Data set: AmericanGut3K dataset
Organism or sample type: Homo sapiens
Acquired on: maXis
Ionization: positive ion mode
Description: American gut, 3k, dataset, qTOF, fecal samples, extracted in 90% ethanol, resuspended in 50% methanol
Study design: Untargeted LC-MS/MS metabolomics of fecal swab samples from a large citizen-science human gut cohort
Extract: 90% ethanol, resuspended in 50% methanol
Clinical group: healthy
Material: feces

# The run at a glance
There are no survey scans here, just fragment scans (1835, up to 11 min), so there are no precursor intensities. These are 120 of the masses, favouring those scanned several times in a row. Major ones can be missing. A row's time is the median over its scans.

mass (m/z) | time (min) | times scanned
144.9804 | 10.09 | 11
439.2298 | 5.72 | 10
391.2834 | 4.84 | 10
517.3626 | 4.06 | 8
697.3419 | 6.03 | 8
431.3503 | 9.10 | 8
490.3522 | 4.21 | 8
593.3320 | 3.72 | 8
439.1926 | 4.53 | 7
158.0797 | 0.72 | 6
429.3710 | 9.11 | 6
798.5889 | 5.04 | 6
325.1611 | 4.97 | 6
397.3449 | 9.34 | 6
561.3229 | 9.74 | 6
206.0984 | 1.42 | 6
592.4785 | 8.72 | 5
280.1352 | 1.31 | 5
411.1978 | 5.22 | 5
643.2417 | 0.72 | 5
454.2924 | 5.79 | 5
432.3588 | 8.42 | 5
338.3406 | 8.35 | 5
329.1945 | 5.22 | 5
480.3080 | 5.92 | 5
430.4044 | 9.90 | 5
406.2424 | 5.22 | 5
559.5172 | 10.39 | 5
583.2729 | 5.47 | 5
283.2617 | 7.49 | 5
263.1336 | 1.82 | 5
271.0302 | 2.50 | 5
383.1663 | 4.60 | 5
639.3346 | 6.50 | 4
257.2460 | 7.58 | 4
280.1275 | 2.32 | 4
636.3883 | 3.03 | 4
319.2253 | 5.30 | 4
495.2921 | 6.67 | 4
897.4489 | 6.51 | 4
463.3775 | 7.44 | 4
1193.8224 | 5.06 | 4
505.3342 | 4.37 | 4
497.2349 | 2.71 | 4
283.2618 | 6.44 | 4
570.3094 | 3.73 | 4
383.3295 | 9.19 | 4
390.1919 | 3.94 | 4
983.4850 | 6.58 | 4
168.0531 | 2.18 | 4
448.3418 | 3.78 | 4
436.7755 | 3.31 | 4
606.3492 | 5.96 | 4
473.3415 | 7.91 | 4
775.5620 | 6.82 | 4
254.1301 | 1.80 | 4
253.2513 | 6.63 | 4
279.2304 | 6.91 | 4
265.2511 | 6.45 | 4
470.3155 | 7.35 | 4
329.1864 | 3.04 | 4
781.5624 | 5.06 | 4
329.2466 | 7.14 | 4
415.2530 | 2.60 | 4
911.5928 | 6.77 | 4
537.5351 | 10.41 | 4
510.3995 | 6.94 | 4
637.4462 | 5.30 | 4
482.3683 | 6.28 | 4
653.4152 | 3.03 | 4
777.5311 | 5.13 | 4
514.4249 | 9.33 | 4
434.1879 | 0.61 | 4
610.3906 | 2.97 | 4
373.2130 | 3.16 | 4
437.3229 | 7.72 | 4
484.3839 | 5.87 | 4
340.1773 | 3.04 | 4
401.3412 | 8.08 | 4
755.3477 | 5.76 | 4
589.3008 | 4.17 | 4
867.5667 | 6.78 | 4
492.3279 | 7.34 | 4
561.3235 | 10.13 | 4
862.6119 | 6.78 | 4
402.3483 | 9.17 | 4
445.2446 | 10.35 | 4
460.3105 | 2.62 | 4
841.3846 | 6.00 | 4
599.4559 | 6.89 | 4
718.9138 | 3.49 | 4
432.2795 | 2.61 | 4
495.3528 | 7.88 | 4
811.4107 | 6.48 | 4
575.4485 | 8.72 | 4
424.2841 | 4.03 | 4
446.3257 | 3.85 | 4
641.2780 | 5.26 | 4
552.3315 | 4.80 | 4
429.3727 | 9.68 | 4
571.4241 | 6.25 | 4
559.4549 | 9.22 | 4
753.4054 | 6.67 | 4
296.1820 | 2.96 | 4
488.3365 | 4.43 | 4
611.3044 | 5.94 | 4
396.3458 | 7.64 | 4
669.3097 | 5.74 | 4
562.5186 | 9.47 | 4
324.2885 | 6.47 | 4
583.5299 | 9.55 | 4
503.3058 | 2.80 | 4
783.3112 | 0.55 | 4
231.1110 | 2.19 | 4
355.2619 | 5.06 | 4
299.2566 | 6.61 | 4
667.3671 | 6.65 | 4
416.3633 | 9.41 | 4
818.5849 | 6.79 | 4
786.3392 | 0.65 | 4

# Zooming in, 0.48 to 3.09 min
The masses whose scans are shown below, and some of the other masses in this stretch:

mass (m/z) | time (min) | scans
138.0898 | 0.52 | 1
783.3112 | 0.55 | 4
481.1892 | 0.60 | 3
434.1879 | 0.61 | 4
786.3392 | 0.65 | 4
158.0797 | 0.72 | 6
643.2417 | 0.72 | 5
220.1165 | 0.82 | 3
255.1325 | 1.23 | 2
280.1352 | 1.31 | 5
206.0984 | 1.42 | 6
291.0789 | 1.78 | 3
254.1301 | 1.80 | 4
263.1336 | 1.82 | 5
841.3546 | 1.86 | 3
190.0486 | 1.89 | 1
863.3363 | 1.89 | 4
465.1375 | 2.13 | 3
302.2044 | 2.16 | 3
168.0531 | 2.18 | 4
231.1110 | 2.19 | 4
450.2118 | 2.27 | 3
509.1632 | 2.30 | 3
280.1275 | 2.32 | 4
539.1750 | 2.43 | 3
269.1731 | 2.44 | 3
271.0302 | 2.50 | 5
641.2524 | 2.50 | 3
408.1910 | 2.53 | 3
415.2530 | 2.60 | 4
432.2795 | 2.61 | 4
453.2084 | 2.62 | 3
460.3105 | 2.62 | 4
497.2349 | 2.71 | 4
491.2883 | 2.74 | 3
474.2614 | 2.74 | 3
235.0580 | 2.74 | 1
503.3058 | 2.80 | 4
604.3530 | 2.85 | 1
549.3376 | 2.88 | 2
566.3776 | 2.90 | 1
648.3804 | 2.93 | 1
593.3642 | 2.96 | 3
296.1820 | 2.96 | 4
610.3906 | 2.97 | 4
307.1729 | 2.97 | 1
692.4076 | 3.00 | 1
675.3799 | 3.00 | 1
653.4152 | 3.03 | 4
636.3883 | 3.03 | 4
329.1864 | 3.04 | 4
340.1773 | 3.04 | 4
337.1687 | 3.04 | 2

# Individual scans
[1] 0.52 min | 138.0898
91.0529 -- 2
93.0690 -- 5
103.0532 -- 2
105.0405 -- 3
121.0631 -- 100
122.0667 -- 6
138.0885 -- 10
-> Ion formula C8H12NO+; adduct and structure open.
Peak formulas, by exact mass: 138.0885: C8H12NO+ (precursor); 121.0631: C8H9O+; 93.0690: C7H9+

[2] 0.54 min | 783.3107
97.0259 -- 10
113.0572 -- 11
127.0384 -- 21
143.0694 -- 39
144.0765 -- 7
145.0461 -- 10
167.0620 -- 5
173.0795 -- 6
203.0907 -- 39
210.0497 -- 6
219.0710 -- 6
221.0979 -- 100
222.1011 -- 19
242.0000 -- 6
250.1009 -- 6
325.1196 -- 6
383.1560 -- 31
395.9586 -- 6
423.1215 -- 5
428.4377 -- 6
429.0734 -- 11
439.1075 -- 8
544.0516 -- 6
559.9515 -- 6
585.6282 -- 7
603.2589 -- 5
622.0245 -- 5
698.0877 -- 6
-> By mass alone: 143.0694 C7H11O3+, 127.0384 C6H7O3+.

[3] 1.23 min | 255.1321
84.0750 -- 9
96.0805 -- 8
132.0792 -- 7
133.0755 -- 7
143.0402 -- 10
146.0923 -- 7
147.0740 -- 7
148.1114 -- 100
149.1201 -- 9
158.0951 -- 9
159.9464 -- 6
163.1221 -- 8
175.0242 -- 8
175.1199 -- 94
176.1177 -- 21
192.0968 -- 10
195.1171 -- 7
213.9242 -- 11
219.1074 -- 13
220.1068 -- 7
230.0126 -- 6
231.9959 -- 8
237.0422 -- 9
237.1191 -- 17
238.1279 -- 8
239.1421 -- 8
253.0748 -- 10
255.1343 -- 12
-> Likely formula C12H18N2O4 ([M+H]+, ion C12H19N2O4+).
Peak formulas, by exact mass: 255.1343: C12H19N2O4+ (precursor); 175.1199: C11H15N2+; 163.1221: C10H15N2+; 158.0951: C11H12N+; 148.1114: C10H14N+; 147.0740: C5H11N2O3+; 133.0755: C8H9N2+; 132.0792: C9H10N+; 96.0805: C6H10N+

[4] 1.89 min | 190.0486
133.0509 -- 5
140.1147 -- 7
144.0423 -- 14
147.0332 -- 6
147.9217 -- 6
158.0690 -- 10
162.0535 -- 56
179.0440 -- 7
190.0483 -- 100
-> Likely formula C10H7NO3 ([M+H]+, ion C10H8NO3+).
Peak formulas, by exact mass: 190.0483: C10H8NO3+ (precursor); 162.0535: C9H8NO2+; 144.0423: C9H6NO+
Candidates for C10H7NO3 [M+H]+, with the chance of each: Kynurenic acid, O=C(O)c1cc(=O)c2ccccc2[nH]1: 0.35; 8-hydroxy-2-quinolinecarboxylic acid, O=C(O)c1ccc2cccc(O)c2n1: 0.06; (4-oxo-1H-quinolin-2-yl) formate, O=COc1cc(=O)c2ccccc2[nH]1: 0.03; not listed: 0.56

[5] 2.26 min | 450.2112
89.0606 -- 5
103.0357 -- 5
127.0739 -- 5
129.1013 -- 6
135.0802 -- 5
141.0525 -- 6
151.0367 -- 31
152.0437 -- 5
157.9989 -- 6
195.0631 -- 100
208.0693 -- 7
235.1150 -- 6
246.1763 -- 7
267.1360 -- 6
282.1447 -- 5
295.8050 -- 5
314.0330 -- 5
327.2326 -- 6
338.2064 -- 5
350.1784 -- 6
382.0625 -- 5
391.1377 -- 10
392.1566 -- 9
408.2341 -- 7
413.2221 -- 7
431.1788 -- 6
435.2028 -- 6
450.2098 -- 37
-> Likely formula C23H32NO8 ([M]+, ion C23H32NO8+). This scan alone may not settle the call.
Peak formulas, by exact mass: 450.2098: C23H32NO8+ (precursor); 391.1377: C20H23O8+; 350.1784: C15H28NO8+; 338.2064: C22H28NO2+; 282.1447: C18H20NO2+; 267.1360: C18H19O2+; 235.1150: C10H19O6+; 195.0631: C10H11O4+; 151.0367: C8H7O3+; 141.0525: C7H9O3+; 135.0802: C9H11O+; 127.0739: C7H11O2+
Candidates for C23H32NO8 [M]+, with the chance of each: COc1cc(C(O)C(CO)Oc2ccc(C(=O)OCC[N+](C)(C)C)cc2OC)ccc1O (in silico): 0.16; not listed: 0.84

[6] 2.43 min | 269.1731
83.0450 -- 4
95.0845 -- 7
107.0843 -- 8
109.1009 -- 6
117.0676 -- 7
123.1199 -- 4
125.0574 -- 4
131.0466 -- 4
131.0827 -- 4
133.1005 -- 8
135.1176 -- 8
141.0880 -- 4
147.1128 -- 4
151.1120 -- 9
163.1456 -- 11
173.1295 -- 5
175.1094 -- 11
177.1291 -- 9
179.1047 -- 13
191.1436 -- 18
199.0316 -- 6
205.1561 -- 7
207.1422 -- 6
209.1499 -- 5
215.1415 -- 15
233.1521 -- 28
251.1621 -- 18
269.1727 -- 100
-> Ion formula C15H25O4+; adduct and structure open.
Peak formulas, by exact mass: 269.1727: C15H25O4+ (precursor); 251.1621: C15H23O3+; 233.1521: C15H21O2+; 215.1415: C15H19O+; 205.1561: C14H21O+; 179.1047: C11H15O2+; 175.1094: C12H15O+; 173.1295: C13H17+; 163.1456: C12H19+; 133.1005: C10H13+; 125.0574: C7H9O2+; 117.0676: C9H9+; 109.1009: C8H13+; 107.0843: C8H11+; 95.0845: C7H11+

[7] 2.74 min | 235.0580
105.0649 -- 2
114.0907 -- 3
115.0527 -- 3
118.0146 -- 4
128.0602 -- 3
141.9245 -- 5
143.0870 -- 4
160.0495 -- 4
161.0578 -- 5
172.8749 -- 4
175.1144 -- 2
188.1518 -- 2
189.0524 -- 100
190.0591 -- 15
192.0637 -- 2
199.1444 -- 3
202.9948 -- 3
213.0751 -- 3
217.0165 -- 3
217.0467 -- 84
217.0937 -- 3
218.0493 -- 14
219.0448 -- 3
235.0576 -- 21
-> Likely formula C12H10O5 ([M+H]+, ion C12H11O5+).
Peak formulas, by exact mass: 235.0576: C12H11O5+ (precursor); 217.0467: C12H9O4+; 189.0524: C11H9O3+; 161.0578: C10H9O2+
Candidates for C12H10O5 [M+H]+, with the chance of each: Cc1cc(=O)c2c(CC(=O)O)cc(O)cc2o1: 0.12; Anhydrobrazilic Acid, COc1ccc2c(=O)c(CC(=O)O)coc2c1: 0.08; 6-acetyl-5,7-dihydroxy-2-methylchromen-4-one, CC(=O)c1c(O)cc2oc(C)cc(=O)c2c1O: 0.04; not listed: 0.76

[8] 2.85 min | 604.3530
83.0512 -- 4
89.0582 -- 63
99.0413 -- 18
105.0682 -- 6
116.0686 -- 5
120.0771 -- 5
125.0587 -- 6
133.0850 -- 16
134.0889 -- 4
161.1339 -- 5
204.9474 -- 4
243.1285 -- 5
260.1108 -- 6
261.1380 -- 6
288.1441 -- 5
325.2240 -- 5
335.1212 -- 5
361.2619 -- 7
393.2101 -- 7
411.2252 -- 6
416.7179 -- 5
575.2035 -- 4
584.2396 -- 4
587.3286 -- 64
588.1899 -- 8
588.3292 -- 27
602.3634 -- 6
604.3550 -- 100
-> By mass alone: 116.0686 C5H10NO2+, 89.0582 C4H9O2+.

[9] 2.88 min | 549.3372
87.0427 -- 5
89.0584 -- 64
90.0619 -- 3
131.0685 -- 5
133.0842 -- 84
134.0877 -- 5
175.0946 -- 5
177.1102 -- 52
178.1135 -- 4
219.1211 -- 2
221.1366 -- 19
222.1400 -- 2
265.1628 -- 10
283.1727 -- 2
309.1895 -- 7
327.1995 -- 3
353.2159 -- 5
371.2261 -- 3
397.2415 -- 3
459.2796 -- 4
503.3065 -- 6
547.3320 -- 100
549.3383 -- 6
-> By mass alone: 89.0584 C4H9O2+, 87.0427 C4H7O2+.

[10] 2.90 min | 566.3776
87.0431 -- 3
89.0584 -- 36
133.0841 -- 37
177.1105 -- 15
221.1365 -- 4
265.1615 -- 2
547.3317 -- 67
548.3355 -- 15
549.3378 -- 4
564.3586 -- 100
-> By mass alone: 89.0584 C4H9O2+. Tentative formulas, best first: C30H52N3O7+ 0.15.

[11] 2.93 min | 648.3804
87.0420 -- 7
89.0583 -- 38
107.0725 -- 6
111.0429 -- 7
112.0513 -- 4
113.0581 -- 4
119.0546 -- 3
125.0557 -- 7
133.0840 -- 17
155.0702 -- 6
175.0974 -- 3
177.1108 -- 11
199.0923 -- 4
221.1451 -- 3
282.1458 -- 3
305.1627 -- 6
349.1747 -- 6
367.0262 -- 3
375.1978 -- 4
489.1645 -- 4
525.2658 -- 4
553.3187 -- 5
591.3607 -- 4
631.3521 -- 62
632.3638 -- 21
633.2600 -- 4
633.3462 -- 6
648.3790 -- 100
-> Likely formula C28H54O15 ([M+NH4]+, ion C28H58NO15+). This scan alone may not settle the call.
Peak formulas, by exact mass: 648.3790: C28H58NO15+ (precursor); 631.3521: C28H55O15+; 553.3187: C26H49O12+; 349.1747: C23H25O3+; 282.1458: C18H20NO2+; 177.1108: C8H17O4+; 133.0840: C6H13O3+; 113.0581: C6H9O2+; 111.0429: C6H7O2+; 89.0583: C4H9O2+; 87.0420: C4H7O2+
Candidates for C28H54O15 [M+NH4]+, with the chance of each: OCCOCCOCCOCCOCCOCCOC1COC2C(OCCOCCOCCOCCOCCO)COC12 (in silico): 0.07; O=C(O)CCCCC(=O)OCCOCCOCCOCCOCCOCCOCCOCCOCCOCCOCCO: 0.04; not listed: 0.89

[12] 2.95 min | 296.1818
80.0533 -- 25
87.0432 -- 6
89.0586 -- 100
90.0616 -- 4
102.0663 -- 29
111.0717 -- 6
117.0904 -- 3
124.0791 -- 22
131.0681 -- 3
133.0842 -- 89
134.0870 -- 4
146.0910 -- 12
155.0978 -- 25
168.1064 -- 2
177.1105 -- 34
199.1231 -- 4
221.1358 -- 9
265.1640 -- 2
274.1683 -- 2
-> Ion formula probably C16H26NO4+. This scan alone may not settle the call.
Peak formulas, by exact mass: 87.0432: C4H7O2+

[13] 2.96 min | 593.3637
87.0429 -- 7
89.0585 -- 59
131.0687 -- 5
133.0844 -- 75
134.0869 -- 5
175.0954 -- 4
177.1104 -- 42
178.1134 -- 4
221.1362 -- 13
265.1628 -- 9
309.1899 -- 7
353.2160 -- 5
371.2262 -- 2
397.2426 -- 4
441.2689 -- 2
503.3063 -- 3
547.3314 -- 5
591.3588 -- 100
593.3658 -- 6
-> By mass alone: 89.0585 C4H9O2+, 87.0429 C4H7O2+.

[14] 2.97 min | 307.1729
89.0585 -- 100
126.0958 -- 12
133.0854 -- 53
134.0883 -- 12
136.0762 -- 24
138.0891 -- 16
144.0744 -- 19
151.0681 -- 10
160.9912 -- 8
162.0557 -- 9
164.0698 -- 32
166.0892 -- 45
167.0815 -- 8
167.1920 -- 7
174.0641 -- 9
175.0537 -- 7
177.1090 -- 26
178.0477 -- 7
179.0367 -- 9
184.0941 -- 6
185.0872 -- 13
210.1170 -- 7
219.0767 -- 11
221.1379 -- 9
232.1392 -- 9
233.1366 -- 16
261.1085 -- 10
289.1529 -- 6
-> By mass alone: 144.0744 C5H10N3O2+, 133.0854 C6H13O3+, 89.0585 C4H9O2+.

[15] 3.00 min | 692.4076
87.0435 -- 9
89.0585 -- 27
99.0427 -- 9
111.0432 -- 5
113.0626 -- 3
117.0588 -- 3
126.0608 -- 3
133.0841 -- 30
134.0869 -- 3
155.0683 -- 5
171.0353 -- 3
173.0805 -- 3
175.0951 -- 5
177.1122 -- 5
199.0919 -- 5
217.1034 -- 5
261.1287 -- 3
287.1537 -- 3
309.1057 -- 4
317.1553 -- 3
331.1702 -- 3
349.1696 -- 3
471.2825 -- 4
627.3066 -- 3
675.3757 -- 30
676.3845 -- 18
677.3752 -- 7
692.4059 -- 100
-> Precursor loses NH3 to 675.3757. By mass alone: 89.0585 C4H9O2+, 87.0435 C4H7O2+.

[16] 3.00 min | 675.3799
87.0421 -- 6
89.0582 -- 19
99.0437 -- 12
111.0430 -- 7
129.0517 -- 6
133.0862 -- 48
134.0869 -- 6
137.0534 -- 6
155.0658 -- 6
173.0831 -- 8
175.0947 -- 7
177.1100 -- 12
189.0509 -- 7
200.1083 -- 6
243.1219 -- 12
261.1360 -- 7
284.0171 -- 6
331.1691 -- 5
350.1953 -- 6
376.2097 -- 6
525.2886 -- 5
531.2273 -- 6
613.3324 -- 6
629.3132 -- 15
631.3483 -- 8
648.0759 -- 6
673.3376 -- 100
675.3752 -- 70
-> Ion formula probably C30H59O16+. This scan alone may not settle the call.

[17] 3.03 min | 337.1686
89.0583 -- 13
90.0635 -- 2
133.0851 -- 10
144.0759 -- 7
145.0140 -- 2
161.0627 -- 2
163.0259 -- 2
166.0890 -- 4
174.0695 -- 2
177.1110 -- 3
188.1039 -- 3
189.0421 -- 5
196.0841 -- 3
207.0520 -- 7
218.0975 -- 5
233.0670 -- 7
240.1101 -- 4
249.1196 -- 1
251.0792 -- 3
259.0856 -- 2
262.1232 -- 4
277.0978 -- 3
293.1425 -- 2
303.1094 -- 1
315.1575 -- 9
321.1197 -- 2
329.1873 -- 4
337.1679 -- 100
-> By mass alone: 133.0851 C6H13O3+, 89.0583 C4H9O2+.

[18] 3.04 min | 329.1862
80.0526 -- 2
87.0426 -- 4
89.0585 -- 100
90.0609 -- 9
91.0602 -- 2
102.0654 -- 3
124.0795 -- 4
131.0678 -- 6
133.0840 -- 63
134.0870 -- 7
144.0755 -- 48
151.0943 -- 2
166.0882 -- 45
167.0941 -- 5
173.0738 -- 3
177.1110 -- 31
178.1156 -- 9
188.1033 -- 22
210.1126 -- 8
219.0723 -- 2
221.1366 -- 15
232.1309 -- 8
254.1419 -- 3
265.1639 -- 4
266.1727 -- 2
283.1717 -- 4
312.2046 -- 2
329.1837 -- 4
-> Ion formula probably C19H25N2O3+. This scan alone may not settle the call.
Peak formulas, by exact mass: 329.1837: C19H25N2O3+ (precursor); 232.1309: C14H18NO2+; 131.0678: C6H11O3+

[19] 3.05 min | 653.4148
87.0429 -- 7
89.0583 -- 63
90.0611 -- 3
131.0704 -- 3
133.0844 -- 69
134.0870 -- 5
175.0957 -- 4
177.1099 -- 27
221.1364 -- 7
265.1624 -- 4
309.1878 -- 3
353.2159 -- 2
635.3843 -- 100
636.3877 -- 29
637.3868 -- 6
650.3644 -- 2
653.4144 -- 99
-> By mass alone: 89.0583 C4H9O2+, 87.0429 C4H7O2+. Tentative formulas, best first: C31H61N2O12+ 0.08.

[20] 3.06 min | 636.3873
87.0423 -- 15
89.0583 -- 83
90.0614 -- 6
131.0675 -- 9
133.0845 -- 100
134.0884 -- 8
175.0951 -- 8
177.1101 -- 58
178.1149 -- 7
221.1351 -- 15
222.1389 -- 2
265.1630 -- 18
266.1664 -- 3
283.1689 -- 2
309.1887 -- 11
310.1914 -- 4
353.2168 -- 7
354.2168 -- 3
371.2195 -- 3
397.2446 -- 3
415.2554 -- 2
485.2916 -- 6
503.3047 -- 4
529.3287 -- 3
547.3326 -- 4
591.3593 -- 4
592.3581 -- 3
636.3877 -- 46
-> By mass alone: 89.0583 C4H9O2+, 87.0423 C4H7O2+.

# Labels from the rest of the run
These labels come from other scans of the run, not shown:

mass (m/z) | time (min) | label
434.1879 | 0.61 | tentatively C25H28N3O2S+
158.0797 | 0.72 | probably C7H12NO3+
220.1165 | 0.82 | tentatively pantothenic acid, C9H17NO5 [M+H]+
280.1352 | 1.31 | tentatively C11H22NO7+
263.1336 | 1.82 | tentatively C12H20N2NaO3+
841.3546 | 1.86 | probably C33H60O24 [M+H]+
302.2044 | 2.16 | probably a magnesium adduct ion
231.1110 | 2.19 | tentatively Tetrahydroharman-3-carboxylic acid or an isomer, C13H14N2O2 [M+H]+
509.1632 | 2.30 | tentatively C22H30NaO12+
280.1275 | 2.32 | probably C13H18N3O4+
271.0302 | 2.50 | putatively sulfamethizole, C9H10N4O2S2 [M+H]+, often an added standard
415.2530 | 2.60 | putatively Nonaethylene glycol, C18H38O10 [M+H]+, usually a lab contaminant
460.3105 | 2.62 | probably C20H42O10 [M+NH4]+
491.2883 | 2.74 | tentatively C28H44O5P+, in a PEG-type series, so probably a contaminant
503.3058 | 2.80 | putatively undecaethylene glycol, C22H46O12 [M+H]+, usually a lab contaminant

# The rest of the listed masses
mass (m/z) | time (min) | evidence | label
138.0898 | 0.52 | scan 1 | C8H12NO+
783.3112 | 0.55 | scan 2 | unknown
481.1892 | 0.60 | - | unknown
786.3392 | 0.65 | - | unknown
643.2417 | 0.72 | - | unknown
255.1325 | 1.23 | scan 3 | probably C12H18N2O4 [M+H]+
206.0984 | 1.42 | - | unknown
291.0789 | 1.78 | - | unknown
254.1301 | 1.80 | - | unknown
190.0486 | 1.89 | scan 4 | probably C10H7NO3 [M+H]+
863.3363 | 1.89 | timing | probably [M+Na]+ of the molecule that gives 841.3546 (C33H60O24)
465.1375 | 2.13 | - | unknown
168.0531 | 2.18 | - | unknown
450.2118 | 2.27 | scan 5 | probably C23H32NO8 [M]+
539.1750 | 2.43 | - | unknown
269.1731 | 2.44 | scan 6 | C15H25O4+
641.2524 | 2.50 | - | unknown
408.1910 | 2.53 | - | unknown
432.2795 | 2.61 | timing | probably [M+NH4]+ of the molecule that gives 415.2530 (putatively Nonaethylene glycol), usually a lab contaminant
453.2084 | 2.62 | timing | probably [M+K]+ of the molecule that gives 415.2530 (putatively Nonaethylene glycol), usually a lab contaminant
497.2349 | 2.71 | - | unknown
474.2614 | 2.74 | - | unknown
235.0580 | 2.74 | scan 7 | probably C12H10O5 [M+H]+
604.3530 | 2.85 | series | probably an ethoxylated polymer, one of a series 44.026 Da apart in neutral mass
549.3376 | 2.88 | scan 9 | unknown
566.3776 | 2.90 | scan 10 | unknown
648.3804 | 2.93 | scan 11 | probably C28H54O15 [M+NH4]+, in a PEG-type series, so probably a contaminant
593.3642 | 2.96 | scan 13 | unknown
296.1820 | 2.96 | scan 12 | tentatively C16H26NO4+
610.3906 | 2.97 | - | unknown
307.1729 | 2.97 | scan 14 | unknown
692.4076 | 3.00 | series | probably an ethoxylated polymer, one of a series 44.026 Da apart in neutral mass
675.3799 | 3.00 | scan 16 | tentatively C30H59O16+
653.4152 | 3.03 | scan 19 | unknown
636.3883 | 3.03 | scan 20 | unknown
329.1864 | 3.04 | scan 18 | tentatively C19H25N2O3+
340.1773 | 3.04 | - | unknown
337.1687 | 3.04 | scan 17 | unknown

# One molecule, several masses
- At 1.86 min, 2 masses probably come from one molecule, C33H60O24: 841.3546 [M+H]+ and 863.3363 [M+Na]+.
- At 2.60 min, 3 masses probably come from one molecule, putatively Nonaethylene glycol (C18H38O10), usually a lab contaminant: 415.2530 [M+H]+, 432.2795 [M+NH4]+ and 453.2084 [M+K]+.